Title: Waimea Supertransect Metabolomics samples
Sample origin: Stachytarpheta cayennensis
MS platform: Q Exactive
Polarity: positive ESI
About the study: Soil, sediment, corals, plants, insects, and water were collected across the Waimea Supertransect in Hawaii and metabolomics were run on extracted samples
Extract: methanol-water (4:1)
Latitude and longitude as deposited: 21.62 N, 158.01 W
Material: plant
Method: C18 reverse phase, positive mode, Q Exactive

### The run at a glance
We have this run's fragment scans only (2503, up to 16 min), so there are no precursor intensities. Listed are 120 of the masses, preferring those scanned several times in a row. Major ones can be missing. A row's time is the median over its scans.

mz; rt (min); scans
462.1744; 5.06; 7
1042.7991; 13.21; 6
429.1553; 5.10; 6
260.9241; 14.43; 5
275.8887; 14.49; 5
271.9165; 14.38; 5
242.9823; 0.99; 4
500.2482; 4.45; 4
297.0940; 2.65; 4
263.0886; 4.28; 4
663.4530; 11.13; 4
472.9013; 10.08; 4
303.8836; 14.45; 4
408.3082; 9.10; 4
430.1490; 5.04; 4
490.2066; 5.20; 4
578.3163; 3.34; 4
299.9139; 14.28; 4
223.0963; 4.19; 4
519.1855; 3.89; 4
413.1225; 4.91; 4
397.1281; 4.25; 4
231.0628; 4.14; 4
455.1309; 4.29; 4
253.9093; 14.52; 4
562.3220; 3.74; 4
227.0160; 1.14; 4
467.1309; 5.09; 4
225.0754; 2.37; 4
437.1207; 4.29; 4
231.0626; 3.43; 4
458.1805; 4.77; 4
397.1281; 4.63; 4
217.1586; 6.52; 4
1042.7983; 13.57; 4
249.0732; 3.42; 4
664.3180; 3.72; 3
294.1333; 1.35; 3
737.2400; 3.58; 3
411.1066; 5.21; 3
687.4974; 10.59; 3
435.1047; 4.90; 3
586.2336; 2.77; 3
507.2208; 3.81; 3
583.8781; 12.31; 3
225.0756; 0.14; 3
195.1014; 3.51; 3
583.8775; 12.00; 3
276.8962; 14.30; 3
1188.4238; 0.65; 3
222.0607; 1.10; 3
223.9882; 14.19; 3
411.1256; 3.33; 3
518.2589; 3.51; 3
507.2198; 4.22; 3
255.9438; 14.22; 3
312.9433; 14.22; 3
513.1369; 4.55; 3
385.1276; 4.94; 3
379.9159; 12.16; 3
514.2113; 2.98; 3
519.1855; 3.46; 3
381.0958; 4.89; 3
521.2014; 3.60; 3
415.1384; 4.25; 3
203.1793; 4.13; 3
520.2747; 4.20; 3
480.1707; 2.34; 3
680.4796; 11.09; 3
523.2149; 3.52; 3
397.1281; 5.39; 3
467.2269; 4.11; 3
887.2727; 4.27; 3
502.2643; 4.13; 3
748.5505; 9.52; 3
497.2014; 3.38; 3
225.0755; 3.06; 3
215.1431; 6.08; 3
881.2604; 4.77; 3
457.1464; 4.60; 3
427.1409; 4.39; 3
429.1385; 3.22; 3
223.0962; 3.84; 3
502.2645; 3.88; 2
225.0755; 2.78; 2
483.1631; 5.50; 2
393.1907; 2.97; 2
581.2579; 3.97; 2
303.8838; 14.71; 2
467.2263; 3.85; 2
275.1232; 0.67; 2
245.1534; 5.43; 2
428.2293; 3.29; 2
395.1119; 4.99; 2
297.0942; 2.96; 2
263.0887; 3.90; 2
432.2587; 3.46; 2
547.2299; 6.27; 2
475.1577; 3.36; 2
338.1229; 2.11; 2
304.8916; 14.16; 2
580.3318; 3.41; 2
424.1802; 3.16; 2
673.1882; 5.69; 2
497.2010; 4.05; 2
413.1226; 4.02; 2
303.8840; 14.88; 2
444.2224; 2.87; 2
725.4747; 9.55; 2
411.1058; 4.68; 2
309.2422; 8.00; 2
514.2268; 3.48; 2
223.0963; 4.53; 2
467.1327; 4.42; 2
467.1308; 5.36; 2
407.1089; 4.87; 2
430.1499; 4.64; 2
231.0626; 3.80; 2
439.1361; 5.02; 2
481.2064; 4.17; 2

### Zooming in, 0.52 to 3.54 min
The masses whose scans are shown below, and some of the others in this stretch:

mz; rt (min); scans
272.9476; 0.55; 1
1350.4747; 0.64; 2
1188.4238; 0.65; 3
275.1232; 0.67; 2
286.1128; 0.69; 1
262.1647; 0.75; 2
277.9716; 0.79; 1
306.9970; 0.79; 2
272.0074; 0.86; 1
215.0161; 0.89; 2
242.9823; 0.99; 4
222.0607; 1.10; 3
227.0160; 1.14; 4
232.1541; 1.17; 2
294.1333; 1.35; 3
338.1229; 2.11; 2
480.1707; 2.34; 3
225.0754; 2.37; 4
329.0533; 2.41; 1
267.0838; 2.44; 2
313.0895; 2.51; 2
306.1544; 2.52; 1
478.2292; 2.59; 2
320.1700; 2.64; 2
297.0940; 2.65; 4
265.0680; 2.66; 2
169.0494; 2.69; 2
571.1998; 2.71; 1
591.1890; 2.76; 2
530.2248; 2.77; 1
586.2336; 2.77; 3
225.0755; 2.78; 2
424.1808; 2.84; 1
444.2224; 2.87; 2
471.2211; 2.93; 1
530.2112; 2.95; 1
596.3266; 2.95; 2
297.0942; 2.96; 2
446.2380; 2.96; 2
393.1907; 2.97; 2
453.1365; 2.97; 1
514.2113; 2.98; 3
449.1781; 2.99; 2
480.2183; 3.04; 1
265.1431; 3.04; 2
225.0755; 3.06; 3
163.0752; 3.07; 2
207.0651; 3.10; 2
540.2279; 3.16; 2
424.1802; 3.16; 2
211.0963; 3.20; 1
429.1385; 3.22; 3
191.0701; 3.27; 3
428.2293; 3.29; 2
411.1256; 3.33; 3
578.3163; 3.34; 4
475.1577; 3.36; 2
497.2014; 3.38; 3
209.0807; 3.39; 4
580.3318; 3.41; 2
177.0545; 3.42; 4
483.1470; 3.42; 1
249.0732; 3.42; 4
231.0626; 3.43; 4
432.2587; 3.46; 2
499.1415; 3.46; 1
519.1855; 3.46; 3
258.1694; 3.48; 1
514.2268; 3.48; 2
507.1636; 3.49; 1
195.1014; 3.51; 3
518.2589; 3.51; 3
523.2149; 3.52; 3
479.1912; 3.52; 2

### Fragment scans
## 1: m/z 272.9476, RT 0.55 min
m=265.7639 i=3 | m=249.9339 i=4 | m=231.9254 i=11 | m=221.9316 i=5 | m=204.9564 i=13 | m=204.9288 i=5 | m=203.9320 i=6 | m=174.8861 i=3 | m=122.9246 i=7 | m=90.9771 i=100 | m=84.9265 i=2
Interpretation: Likely inorganic or metal-containing ion. (p = 0.65)

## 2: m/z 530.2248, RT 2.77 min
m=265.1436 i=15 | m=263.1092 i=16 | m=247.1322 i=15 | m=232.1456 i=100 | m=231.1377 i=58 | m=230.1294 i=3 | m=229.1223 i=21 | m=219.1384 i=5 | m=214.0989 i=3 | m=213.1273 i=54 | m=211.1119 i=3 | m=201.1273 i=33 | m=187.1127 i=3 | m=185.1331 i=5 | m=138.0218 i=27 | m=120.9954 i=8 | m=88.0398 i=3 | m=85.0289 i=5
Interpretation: Best ion formula, uncertain: C24H36NO12+. This scan alone may not settle the call. (p = 0.69).
Peaks:
- m/z 265.1436 C15H21O4+
- m/z 247.1322 C15H19O3+
- m/z 232.1456 C15H20O2+•
- m/z 231.1377 C15H19O2+
- m/z 229.1223 C15H17O2+
- m/z 219.1384 C14H19O2+
- m/z 213.1273 C15H17O+
- m/z 201.1273 C14H17O+
- m/z 185.1331 C14H17+
- m/z 85.0289 C4H5O2+

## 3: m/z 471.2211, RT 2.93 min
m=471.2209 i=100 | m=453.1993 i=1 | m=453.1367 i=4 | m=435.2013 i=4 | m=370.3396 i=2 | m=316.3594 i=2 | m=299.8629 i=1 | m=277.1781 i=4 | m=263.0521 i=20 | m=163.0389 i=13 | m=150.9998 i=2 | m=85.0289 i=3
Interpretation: Precursor loses 2 H2O to 435.2013. By mass alone: 85.0289 C4H5O2+. Tentative formulas, best first: C22H32N4NaO6+ 0.09.

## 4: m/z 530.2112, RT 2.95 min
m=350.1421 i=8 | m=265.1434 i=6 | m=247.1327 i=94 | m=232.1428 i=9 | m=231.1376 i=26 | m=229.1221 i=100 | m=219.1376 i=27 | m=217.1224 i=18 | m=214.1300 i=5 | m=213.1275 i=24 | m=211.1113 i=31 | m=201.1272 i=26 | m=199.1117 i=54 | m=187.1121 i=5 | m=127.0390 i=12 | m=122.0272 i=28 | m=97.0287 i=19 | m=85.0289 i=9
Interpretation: By mass alone: 127.0390 C6H7O3+, 97.0287 C5H5O2+, 85.0289 C4H5O2+.

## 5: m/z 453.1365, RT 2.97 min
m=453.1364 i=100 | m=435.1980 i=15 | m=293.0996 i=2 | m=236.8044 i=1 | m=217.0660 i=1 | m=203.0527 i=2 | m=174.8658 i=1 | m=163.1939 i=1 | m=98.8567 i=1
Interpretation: Ion formula C19H26NaO11+; adduct and structure open. Another ion of the same compound would help confirm this.

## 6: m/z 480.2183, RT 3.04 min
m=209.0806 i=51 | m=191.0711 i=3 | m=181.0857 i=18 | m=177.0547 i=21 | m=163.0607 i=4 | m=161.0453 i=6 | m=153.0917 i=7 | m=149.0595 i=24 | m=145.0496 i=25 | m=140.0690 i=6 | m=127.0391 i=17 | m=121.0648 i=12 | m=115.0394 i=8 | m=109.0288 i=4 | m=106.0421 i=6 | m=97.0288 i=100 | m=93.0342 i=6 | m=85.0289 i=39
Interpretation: By mass alone: 145.0496 C6H9O4+, 127.0391 C6H7O3+, 121.0648 C8H9O+, 115.0394 C5H7O3+, 97.0288 C5H5O2+, 85.0289 C4H5O2+.

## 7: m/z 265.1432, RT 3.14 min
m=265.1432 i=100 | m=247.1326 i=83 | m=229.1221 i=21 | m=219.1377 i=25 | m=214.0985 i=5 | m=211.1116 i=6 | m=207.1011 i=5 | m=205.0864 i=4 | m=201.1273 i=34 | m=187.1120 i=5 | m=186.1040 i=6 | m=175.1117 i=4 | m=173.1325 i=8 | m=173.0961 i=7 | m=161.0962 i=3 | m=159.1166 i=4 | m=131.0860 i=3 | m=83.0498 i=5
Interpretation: Likely formula C15H20O4 ([M+H]+, ion C15H21O4+). (p = 0.96).
Ranked candidates for C15H20O4 [M+H]+:
- Phomophyllin M, Cc1c(O)c2c(c(C)c1CCO)C(=O)C(C)(C)C2O (0.06)
- 14-Hydroxy-Parthenolide, C=C1C(=O)OC2C1CCC(CO)=CCCC1(C)OC21 (0.04)
- other (0.90)
Peaks:
- m/z 265.1432 C15H21O4+ precursor
- m/z 247.1326 C15H19O3+ loss of H2O
- m/z 229.1221 C15H17O2+ loss of 2 H2O
- m/z 219.1377 C14H19O2+ loss of CH2O2
- m/z 211.1116 C15H15O+ loss of 3 H2O
- m/z 207.1011 C12H15O3+ loss of C3H6O
- m/z 205.0864 C12H13O3+ loss of C3H8O
- m/z 201.1273 C14H17O+ loss of CH2O2 + H2O
- m/z 187.1120 C13H15O+ loss of C2H6O3
- m/z 175.1117 C12H15O+ loss of C3H6O3
- m/z 173.1325 C13H17+ loss of C2H4O4
- m/z 173.0961 C12H13O+ loss of C3H8O3
- m/z 159.1166 C12H15+
- m/z 83.0498 C5H7O+

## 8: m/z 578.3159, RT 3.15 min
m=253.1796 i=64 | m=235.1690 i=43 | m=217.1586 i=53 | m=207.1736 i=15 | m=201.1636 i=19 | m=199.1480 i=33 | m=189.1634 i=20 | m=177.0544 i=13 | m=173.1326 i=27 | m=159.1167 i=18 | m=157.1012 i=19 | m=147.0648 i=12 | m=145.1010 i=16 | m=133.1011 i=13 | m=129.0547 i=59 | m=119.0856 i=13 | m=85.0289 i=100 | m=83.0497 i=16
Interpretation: Likely formula C27H44O12 ([M+NH4]+, ion C27H48NO12+). (p = 0.98).
Peaks:
- m/z 253.1796 C15H25O3+
- m/z 235.1690 C15H23O2+
- m/z 217.1586 C15H21O+
- m/z 207.1736 C14H23O+
- m/z 201.1636 C15H21+
- m/z 199.1480 C15H19+
- m/z 189.1634 C14H21+
- m/z 177.0544 C10H9O3+
- m/z 173.1326 C13H17+
- m/z 159.1167 C12H15+
- m/z 157.1012 C12H13+
- m/z 147.0648 C6H11O4+
- m/z 145.1010 C11H13+
- m/z 133.1011 C10H13+
- m/z 129.0547 C6H9O3+
- m/z 119.0856 C9H11+
- m/z 85.0289 C4H5O2+
- m/z 83.0497 C5H7O+

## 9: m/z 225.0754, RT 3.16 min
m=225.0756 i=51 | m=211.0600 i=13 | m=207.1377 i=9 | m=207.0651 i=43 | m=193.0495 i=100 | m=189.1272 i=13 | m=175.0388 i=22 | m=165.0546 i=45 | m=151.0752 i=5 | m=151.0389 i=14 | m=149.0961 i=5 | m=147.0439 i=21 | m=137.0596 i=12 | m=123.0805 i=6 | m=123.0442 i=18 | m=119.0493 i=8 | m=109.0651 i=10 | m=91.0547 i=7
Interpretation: Ion formula C11H13O5+; adduct and structure open. (p = 1.00).
Peaks:
- m/z 225.0756 C11H13O5+ precursor
- m/z 211.0600 C10H11O5+ loss of CH2
- m/z 207.0651 C11H11O4+ loss of H2O
- m/z 193.0495 C10H9O4+ loss of CH4O
- m/z 175.0388 C10H7O3+
- m/z 165.0546 C9H9O3+ loss of C2H4O2
- m/z 151.0752 C9H11O2+ loss of C2H2O3
- m/z 151.0389 C8H7O3+ loss of C3H6O2
- m/z 147.0439 C9H7O2+ loss of C2H6O3
- m/z 137.0596 C8H9O2+ loss of C3H4O3
- m/z 123.0805 C8H11O+
- m/z 123.0442 C7H7O2+
- m/z 119.0493 C8H7O+
- m/z 109.0651 C7H9O+
- m/z 91.0547 C7H7+

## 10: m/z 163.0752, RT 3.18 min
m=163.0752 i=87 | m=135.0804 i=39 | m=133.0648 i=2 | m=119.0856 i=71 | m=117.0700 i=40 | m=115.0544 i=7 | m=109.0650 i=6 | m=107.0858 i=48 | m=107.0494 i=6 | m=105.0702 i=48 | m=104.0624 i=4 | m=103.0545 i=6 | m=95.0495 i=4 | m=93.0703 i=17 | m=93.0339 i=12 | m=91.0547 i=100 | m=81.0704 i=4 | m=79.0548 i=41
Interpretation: Ion formula C10H11O2+; adduct and structure open. (p = 1.00).
Peaks:
- m/z 163.0752 C10H11O2+ precursor
- m/z 135.0804 C9H11O+ loss of CO
- m/z 119.0856 C9H11+ loss of CO2
- m/z 117.0700 C9H9+ loss of CH2O2
- m/z 115.0544 C9H7+ loss of CH4O2
- m/z 109.0650 C7H9O+ loss of C3H2O
- m/z 107.0858 C8H11+ loss of C2O2
- m/z 107.0494 C7H7O+ loss of C3H4O
- m/z 105.0702 C8H9+ loss of C2H2O2
- m/z 103.0545 C8H7+ loss of C2H4O2
- m/z 95.0495 C6H7O+ loss of C4H4O
- m/z 93.0703 C7H9+ loss of C3H2O2
- m/z 93.0339 C6H5O+ loss of C4H6O
- m/z 91.0547 C7H7+ loss of C3H4O2
- m/z 81.0704 C6H9+ loss of C4H2O2
- m/z 79.0548 C6H7+ loss of C4H4O2

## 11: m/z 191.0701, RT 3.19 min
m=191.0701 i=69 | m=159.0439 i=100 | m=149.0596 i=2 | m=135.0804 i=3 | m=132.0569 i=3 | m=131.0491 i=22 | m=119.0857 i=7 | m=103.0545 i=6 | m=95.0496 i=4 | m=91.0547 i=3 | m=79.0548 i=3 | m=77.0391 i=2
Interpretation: Level 3: related to the [M+H-H2O]+ ion of Sinapyl alcohol, COc1cc(C=CCO)cc(OC)c1O, with -H2 (-2.0157 Da). (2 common, 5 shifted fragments) Ion formula C11H11O3+. Treat the relationship as a lead only.
Peaks:
- m/z 191.0701 C11H11O3+ precursor
- m/z 159.0439 C10H7O2+ loss of CH4O
- m/z 149.0596 C9H9O2+ loss of C2H2O
- m/z 135.0804 C9H11O+ loss of C2O2
- m/z 131.0491 C9H7O+ loss of C2H4O2
- m/z 119.0857 C9H11+ loss of C2O3
- m/z 103.0545 C8H7+ loss of C3H4O3
- m/z 95.0496 C6H7O+ loss of C5H4O2
- m/z 91.0547 C7H7+
- m/z 79.0548 C6H7+
- m/z 77.0391 C6H5+

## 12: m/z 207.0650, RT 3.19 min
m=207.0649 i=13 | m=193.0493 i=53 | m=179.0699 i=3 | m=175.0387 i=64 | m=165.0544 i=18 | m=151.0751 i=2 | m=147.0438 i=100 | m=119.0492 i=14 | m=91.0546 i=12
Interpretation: Ion formula C11H11O4+; adduct and structure open. (p = 1.00).
Peaks:
- m/z 207.0649 C11H11O4+ precursor
- m/z 193.0493 C10H9O4+ loss of CH2
- m/z 175.0387 C10H7O3+ loss of CH4O
- m/z 165.0544 C9H9O3+ loss of C2H2O
- m/z 147.0438 C9H7O2+ loss of C2H4O2
- m/z 119.0492 C8H7O+ loss of C3H4O3
- m/z 91.0546 C7H7+

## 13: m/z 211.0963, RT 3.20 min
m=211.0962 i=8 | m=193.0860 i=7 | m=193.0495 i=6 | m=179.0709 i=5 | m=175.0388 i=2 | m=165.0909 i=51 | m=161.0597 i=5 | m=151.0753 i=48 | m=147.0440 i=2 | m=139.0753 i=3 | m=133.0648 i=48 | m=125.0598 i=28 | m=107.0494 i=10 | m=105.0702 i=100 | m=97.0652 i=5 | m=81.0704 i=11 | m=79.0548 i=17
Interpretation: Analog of 1-acetyl-2,4-dimethoxybenzene (COc1ccc(C(C)=O)c(OC)c1); mass difference +30.0106, +CH2O. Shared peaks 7, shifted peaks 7. Likely C11H14O4, observed as [M+H]+. Treat the relationship as a lead only.
Peaks:
- m/z 211.0962 C11H15O4+ precursor
- m/z 193.0860 C11H13O3+ loss of H2O
- m/z 165.0909 C10H13O2+ loss of CH2O2
- m/z 161.0597 C10H9O2+
- m/z 151.0753 C9H11O2+ loss of C2H4O2
- m/z 147.0440 C9H7O2+
- m/z 139.0753 C8H11O2+ loss of C3H4O2
- m/z 133.0648 C9H9O+ loss of C2H6O3
- m/z 125.0598 C7H9O2+ loss of C4H6O2
- m/z 107.0494 C7H7O+
- m/z 105.0702 C8H9+
- m/z 79.0548 C6H7+

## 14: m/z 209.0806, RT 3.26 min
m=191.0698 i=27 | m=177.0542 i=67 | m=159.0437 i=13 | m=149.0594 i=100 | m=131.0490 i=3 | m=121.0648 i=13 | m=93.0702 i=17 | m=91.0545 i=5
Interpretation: Ion formula C11H13O4+; adduct and structure open. (p = 1.00).
Peaks:
- m/z 191.0698 C11H11O3+ loss of H2O
- m/z 177.0542 C10H9O3+ loss of CH4O
- m/z 159.0437 C10H7O2+
- m/z 149.0594 C9H9O2+ loss of C2H4O2
- m/z 121.0648 C8H9O+ loss of C3H4O3
- m/z 93.0702 C7H9+
- m/z 91.0545 C7H7+

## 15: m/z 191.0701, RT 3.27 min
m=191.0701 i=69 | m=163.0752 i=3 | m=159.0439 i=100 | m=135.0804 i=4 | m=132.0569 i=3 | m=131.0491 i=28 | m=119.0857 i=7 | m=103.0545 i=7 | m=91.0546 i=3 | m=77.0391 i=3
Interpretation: Ion formula C11H11O3+; adduct and structure open. (p = 1.00).
Peaks:
- m/z 191.0701 C11H11O3+ precursor
- m/z 159.0439 C10H7O2+ loss of CH4O
- m/z 131.0491 C9H7O+ loss of C2H4O2
- m/z 119.0857 C9H11+ loss of C2O3
- m/z 103.0545 C8H7+ loss of C3H4O3

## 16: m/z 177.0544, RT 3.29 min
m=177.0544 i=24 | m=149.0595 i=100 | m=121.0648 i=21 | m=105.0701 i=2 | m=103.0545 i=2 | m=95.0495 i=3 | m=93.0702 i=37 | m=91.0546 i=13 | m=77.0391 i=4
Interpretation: Ion formula C10H9O3+; adduct and structure open. (p = 1.00). Class: Benzofurans.
Peaks:
- m/z 177.0544 C10H9O3+ precursor
- m/z 149.0595 C9H9O2+ loss of CO
- m/z 121.0648 C8H9O+ loss of C2O2
- m/z 93.0702 C7H9+ loss of C3O3
- m/z 91.0546 C7H7+ loss of C3H2O3

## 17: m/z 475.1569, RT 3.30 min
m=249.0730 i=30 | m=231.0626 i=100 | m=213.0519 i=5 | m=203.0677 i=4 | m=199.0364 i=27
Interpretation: Ion formula C22H28NaO10+; adduct and structure open. (p = 0.98).
Peaks:
- m/z 249.0730 C11H14NaO5+
- m/z 231.0626 C11H12NaO4+
- m/z 213.0519 C11H10NaO3+
- m/z 199.0364 C10H8NaO3+

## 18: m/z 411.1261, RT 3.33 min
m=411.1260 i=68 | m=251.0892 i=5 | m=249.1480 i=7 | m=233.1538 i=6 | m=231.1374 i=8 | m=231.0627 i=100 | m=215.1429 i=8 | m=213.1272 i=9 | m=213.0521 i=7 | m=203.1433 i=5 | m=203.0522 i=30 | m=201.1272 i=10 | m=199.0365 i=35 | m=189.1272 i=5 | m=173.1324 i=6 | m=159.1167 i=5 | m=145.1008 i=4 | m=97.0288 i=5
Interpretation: Likely formula C17H24O10 ([M+Na]+, ion C17H24NaO10+). (p = 0.98).
Ranked candidates for C17H24O10 [M+Na]+:
- COC(=O)C1=COC(OC2OC(CO)C(O)C(O)C2O)C2C1=CCC2(C)O (0.10)
- other (0.90)
Peaks:
- m/z 411.1260 C17H24NaO10+ precursor
- m/z 251.0892 C11H16NaO5+
- m/z 249.1480 C15H21O3+
- m/z 231.1374 C15H19O2+
- m/z 231.0627 C11H12NaO4+
- m/z 215.1429 C15H19O+
- m/z 213.1272 C15H17O+
- m/z 213.0521 C11H10NaO3+
- m/z 203.1433 C14H19O+
- m/z 203.0522 C6H12NaO6+
- m/z 201.1272 C14H17O+
- m/z 199.0365 C10H8NaO3+
- m/z 189.1272 C13H17O+
- m/z 173.1324 C13H17+
- m/z 159.1167 C12H15+
- m/z 97.0288 C5H5O2+

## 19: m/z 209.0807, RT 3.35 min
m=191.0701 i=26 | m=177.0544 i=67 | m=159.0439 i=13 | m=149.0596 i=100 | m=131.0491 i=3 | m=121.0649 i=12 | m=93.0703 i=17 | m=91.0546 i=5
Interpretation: Ion formula C11H13O4+; adduct and structure open. (p = 1.00).
Peaks:
- m/z 191.0701 C11H11O3+ loss of H2O
- m/z 177.0544 C10H9O3+ loss of CH4O
- m/z 159.0439 C10H7O2+
- m/z 149.0596 C9H9O2+ loss of C2H4O2
- m/z 121.0649 C8H9O+ loss of C3H4O3
- m/z 93.0703 C7H9+
- m/z 91.0546 C7H7+

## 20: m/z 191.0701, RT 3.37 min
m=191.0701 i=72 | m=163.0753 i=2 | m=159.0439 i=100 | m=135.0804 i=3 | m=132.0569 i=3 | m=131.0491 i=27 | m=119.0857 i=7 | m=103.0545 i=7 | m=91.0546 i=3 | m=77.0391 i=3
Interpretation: Ion formula C11H11O3+; adduct and structure open. (p = 1.00).
Peaks:
- m/z 191.0701 C11H11O3+ precursor
- m/z 159.0439 C10H7O2+ loss of CH4O
- m/z 131.0491 C9H7O+ loss of C2H4O2
- m/z 119.0857 C9H11+ loss of C2O3
- m/z 103.0545 C8H7+ loss of C3H4O3

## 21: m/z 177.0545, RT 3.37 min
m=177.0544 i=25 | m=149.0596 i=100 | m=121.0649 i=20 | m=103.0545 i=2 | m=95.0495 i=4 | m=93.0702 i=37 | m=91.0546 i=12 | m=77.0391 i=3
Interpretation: Ion formula C10H9O3+; adduct and structure open. (p = 1.00).
Peaks:
- m/z 177.0544 C10H9O3+ precursor
- m/z 149.0596 C9H9O2+ loss of CO
- m/z 121.0649 C8H9O+ loss of C2O2
- m/z 93.0702 C7H9+ loss of C3O3
- m/z 91.0546 C7H7+ loss of C3H2O3

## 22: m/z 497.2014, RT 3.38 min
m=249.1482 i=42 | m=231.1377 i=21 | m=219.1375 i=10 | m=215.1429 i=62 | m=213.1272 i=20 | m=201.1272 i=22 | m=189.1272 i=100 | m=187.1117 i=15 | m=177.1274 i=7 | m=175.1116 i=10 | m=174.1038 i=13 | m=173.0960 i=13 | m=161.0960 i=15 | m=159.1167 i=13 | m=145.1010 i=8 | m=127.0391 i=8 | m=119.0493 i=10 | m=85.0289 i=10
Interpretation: Ion formula C24H33O11+; adduct and structure open. (p = 0.94).
Peaks:
- m/z 249.1482 C15H21O3+
- m/z 231.1377 C15H19O2+
- m/z 219.1375 C14H19O2+
- m/z 215.1429 C15H19O+
- m/z 213.1272 C15H17O+
- m/z 201.1272 C14H17O+
- m/z 189.1272 C13H17O+
- m/z 187.1117 C13H15O+
- m/z 177.1274 C12H17O+
- m/z 175.1116 C12H15O+
- m/z 174.1038 C12H14O+•
- m/z 173.0960 C12H13O+
- m/z 161.0960 C11H13O+
- m/z 159.1167 C12H15+
- m/z 145.1010 C11H13+
- m/z 127.0391 C6H7O3+
- m/z 119.0493 C8H7O+
- m/z 85.0289 C4H5O2+

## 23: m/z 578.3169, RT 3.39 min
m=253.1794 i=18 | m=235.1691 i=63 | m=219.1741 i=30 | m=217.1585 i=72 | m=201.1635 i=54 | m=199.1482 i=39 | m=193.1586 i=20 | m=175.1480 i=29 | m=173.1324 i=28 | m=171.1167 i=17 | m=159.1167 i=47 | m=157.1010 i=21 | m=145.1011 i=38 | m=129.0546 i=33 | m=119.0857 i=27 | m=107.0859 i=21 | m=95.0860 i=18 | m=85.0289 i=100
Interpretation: Likely formula C27H44O12 ([M+NH4]+, ion C27H48NO12+). (p = 0.99).
Peaks:
- m/z 253.1794 C15H25O3+
- m/z 235.1691 C15H23O2+
- m/z 219.1741 C15H23O+
- m/z 217.1585 C15H21O+
- m/z 201.1635 C15H21+
- m/z 199.1482 C15H19+
- m/z 193.1586 C13H21O+
- m/z 175.1480 C13H19+
- m/z 173.1324 C13H17+
- m/z 171.1167 C13H15+
- m/z 159.1167 C12H15+
- m/z 157.1010 C12H13+
- m/z 145.1011 C11H13+
- m/z 129.0546 C6H9O3+
- m/z 119.0857 C9H11+
- m/z 107.0859 C8H11+
- m/z 95.0860 C7H11+
- m/z 85.0289 C4H5O2+

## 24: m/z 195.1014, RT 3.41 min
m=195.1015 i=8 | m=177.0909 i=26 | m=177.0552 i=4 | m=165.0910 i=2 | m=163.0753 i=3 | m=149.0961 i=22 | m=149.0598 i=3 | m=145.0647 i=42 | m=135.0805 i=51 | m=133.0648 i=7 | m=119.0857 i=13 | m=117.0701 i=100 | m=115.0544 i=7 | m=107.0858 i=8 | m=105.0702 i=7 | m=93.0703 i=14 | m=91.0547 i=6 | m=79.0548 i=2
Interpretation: Ion formula C11H15O3+; adduct and structure open. (p = 1.00).
Peaks:
- m/z 195.1015 C11H15O3+ precursor
- m/z 177.0909 C11H13O2+ loss of H2O
- m/z 149.0961 C10H13O+ loss of CH2O2
- m/z 145.0647 C10H9O+
- m/z 135.0805 C9H11O+ loss of C2H4O2
- m/z 133.0648 C9H9O+ loss of C2H6O2
- m/z 119.0857 C9H11+ loss of C2H4O3
- m/z 117.0701 C9H9+ loss of C2H6O3
- m/z 115.0544 C9H7+
- m/z 107.0858 C8H11+ loss of C3H4O3
- m/z 105.0702 C8H9+ loss of C3H6O3
- m/z 93.0703 C7H9+
- m/z 91.0547 C7H7+

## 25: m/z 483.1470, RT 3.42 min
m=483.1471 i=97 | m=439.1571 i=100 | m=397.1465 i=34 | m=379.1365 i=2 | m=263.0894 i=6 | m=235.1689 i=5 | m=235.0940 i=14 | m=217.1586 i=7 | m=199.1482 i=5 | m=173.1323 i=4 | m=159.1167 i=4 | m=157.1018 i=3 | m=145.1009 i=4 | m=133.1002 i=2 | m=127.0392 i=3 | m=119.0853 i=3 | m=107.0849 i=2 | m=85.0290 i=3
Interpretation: Likely formula C20H28O12 ([M+Na]+, ion C20H28NaO12+). (p = 0.96).
Peaks:
- m/z 483.1471 C20H28NaO12+ precursor
- m/z 439.1571 C19H28NaO10+ loss of CO2
- m/z 397.1465 C17H26NaO9+ loss of C3H2O3
- m/z 263.0894 C12H16NaO5+
- m/z 235.1689 C15H23O2+
- m/z 235.0940 C11H16NaO4+
- m/z 217.1586 C15H21O+
- m/z 199.1482 C15H19+
- m/z 173.1323 C13H17+

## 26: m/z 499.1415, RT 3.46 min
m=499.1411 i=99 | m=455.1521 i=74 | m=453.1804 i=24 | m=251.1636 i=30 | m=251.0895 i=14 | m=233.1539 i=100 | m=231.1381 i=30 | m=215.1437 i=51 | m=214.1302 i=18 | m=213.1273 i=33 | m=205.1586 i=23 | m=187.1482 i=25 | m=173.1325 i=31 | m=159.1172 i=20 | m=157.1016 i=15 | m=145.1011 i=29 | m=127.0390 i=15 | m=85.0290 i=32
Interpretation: Likely formula C20H28O13 ([M+Na]+, ion C20H28NaO13+). This scan alone may not settle the call. (p = 0.91).
Peaks:
- m/z 499.1411 C20H28NaO13+ precursor
- m/z 455.1521 C19H28NaO11+ loss of CO2
- m/z 251.1636 C15H23O3+
- m/z 251.0895 C11H16NaO5+
- m/z 233.1539 C15H21O2+
- m/z 231.1381 C15H19O2+
- m/z 215.1437 C15H19O+
- m/z 213.1273 C15H17O+
- m/z 205.1586 C14H21O+
- m/z 187.1482 C14H19+
- m/z 173.1325 C13H17+
- m/z 159.1172 C12H15+
- m/z 157.1016 C12H13+
- m/z 145.1011 C11H13+
- m/z 127.0390 C6H7O3+
- m/z 85.0290 C4H5O2+

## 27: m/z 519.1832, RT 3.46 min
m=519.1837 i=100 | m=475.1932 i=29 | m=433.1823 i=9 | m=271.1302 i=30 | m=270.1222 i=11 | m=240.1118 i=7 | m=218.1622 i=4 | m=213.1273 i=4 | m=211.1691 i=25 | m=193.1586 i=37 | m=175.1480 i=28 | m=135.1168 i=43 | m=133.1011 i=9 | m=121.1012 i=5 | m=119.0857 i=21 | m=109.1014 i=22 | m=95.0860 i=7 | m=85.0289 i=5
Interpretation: Likely formula C24H32O11 ([M+Na]+, ion C24H32NaO11+). (p = 0.95).
Peaks:
- m/z 519.1837 C24H32NaO11+ precursor
- m/z 475.1932 C23H32NaO9+ loss of CO2
- m/z 271.1302 C15H20NaO3+
- m/z 270.1222 C15H19NaO3+•
- m/z 240.1118 C14H17NaO2+•
- m/z 213.1273 C15H17O+
- m/z 211.1691 C13H23O2+
- m/z 193.1586 C13H21O+
- m/z 175.1480 C13H19+
- m/z 135.1168 C10H15+
- m/z 133.1011 C10H13+
- m/z 121.1012 C9H13+
- m/z 119.0857 C9H11+
- m/z 109.1014 C8H13+
- m/z 95.0860 C7H11+
- m/z 85.0289 C4H5O2+

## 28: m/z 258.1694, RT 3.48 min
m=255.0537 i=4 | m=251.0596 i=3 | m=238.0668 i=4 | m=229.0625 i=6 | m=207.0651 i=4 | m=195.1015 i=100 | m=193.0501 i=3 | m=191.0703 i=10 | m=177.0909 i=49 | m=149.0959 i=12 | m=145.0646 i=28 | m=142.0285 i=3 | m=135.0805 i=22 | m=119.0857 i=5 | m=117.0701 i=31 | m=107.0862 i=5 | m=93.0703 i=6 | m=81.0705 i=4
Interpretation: Likely formula C13H20O4 ([M+NH4]+, ion C13H24NO4+). (p = 0.93).
Peaks:
- m/z 195.1015 C11H15O3+
- m/z 177.0909 C11H13O2+
- m/z 149.0959 C10H13O+
- m/z 145.0646 C10H9O+
- m/z 135.0805 C9H11O+
- m/z 119.0857 C9H11+
- m/z 117.0701 C9H9+
- m/z 107.0862 C8H11+
- m/z 93.0703 C7H9+
- m/z 81.0705 C6H9+

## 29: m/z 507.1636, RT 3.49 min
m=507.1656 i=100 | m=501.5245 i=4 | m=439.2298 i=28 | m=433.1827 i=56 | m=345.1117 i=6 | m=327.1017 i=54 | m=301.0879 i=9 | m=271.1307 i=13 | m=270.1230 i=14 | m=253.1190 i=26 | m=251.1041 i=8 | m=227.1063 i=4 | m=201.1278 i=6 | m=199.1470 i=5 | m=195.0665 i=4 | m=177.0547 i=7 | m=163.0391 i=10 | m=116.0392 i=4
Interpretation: Precursor loses C6H12O6 to 327.1017.

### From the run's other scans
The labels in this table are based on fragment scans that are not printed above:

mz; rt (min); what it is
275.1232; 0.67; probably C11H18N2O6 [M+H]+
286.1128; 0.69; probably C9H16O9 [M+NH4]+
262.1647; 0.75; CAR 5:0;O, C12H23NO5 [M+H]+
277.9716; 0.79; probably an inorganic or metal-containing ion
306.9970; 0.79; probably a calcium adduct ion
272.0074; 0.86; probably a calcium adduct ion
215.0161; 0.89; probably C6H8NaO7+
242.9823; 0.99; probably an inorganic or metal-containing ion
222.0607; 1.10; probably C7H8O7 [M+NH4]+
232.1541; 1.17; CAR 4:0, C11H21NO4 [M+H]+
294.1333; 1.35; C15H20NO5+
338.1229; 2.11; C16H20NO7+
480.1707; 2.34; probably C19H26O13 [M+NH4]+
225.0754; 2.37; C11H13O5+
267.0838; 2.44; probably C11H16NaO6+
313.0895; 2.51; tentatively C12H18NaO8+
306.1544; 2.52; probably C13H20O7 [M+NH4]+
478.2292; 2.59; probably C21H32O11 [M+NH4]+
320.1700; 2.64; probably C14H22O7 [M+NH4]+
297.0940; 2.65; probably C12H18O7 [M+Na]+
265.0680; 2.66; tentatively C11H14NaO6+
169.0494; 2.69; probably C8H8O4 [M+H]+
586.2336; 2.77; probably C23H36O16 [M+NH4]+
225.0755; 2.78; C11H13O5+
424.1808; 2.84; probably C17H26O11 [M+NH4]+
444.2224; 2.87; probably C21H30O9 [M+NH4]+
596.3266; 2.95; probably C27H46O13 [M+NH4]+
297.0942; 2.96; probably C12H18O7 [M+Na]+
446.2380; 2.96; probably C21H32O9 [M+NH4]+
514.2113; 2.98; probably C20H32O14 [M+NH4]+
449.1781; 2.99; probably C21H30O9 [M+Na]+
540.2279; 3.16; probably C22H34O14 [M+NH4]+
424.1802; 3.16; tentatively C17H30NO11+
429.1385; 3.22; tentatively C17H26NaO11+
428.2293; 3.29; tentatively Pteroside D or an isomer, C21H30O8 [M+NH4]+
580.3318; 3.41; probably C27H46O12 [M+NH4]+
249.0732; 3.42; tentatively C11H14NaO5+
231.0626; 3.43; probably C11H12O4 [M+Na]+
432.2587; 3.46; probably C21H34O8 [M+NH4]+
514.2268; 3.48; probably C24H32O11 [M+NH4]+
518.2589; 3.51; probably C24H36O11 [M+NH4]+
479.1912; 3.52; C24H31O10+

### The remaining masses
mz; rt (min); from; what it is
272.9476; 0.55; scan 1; probably an inorganic or metal-containing ion
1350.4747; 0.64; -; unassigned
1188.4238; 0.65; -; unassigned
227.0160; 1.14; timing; probably [M+Na]+ of the molecule that gives 222.0607 (C7H8O7)
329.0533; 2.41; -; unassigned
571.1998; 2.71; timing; probably [2M+Na]+ of the molecule that gives 297.0940 (C12H18O7)
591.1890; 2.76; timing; probably [M+Na]+ of the molecule that gives 586.2336 (C23H36O16)
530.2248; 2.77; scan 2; tentatively C24H36NO12+
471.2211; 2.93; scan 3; unassigned
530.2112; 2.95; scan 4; unassigned
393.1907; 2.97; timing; probably [M+H-2H2O]+ of the molecule that gives 446.2380 (C21H32O9)
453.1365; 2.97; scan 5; probably C19H26NaO11+
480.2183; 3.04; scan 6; unassigned
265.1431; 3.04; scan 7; probably C15H20O4 [M+H]+
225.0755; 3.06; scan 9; C11H13O5+
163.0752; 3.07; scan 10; C10H11O2+
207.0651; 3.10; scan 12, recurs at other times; C11H11O4+ (perhaps background, or a peak's tail)
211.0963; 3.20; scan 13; probably C11H14O4 [M+H]+
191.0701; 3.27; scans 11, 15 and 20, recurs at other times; C11H11O3+ (perhaps background, or a peak's tail)
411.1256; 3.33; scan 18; probably C17H24O10 [M+Na]+
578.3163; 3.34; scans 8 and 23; probably C27H44O12 [M+NH4]+
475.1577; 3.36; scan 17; C22H28NaO10+
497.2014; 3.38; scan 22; C24H33O11+
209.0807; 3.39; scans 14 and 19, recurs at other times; C11H13O4+ (perhaps background, or a peak's tail)
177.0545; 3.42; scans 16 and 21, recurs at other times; C10H9O3+ (perhaps background, or a peak's tail)
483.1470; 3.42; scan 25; probably C20H28O12 [M+Na]+
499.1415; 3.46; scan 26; probably C20H28O13 [M+Na]+
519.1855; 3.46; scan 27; probably C24H32O11 [M+Na]+
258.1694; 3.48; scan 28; probably C13H20O4 [M+NH4]+
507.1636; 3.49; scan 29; unassigned
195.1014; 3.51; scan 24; C11H15O3+
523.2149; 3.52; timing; probably [M+Na]+ of the molecule that gives 518.2589 (C24H36O11)

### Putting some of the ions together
- At 1.10 min, 2 masses probably come from one molecule, C7H8O7: 222.0607 [M+NH4]+ and 227.0160 [M+Na]+.
- At 2.65 min, 2 masses probably come from one molecule, C12H18O7: 297.0940 [M+Na]+ and 571.1998 [2M+Na]+.
- At 2.77 min, 2 masses probably come from one molecule, C23H36O16: 586.2336 [M+NH4]+ and 591.1890 [M+Na]+.
- At 2.96 min, 2 masses probably come from one molecule, C21H32O9: 446.2380 [M+NH4]+ and 393.1907 [M+H-2H2O]+.
- At 3.51 min, 2 masses probably come from one molecule, C24H36O11: 518.2589 [M+NH4]+ and 523.2149 [M+Na]+.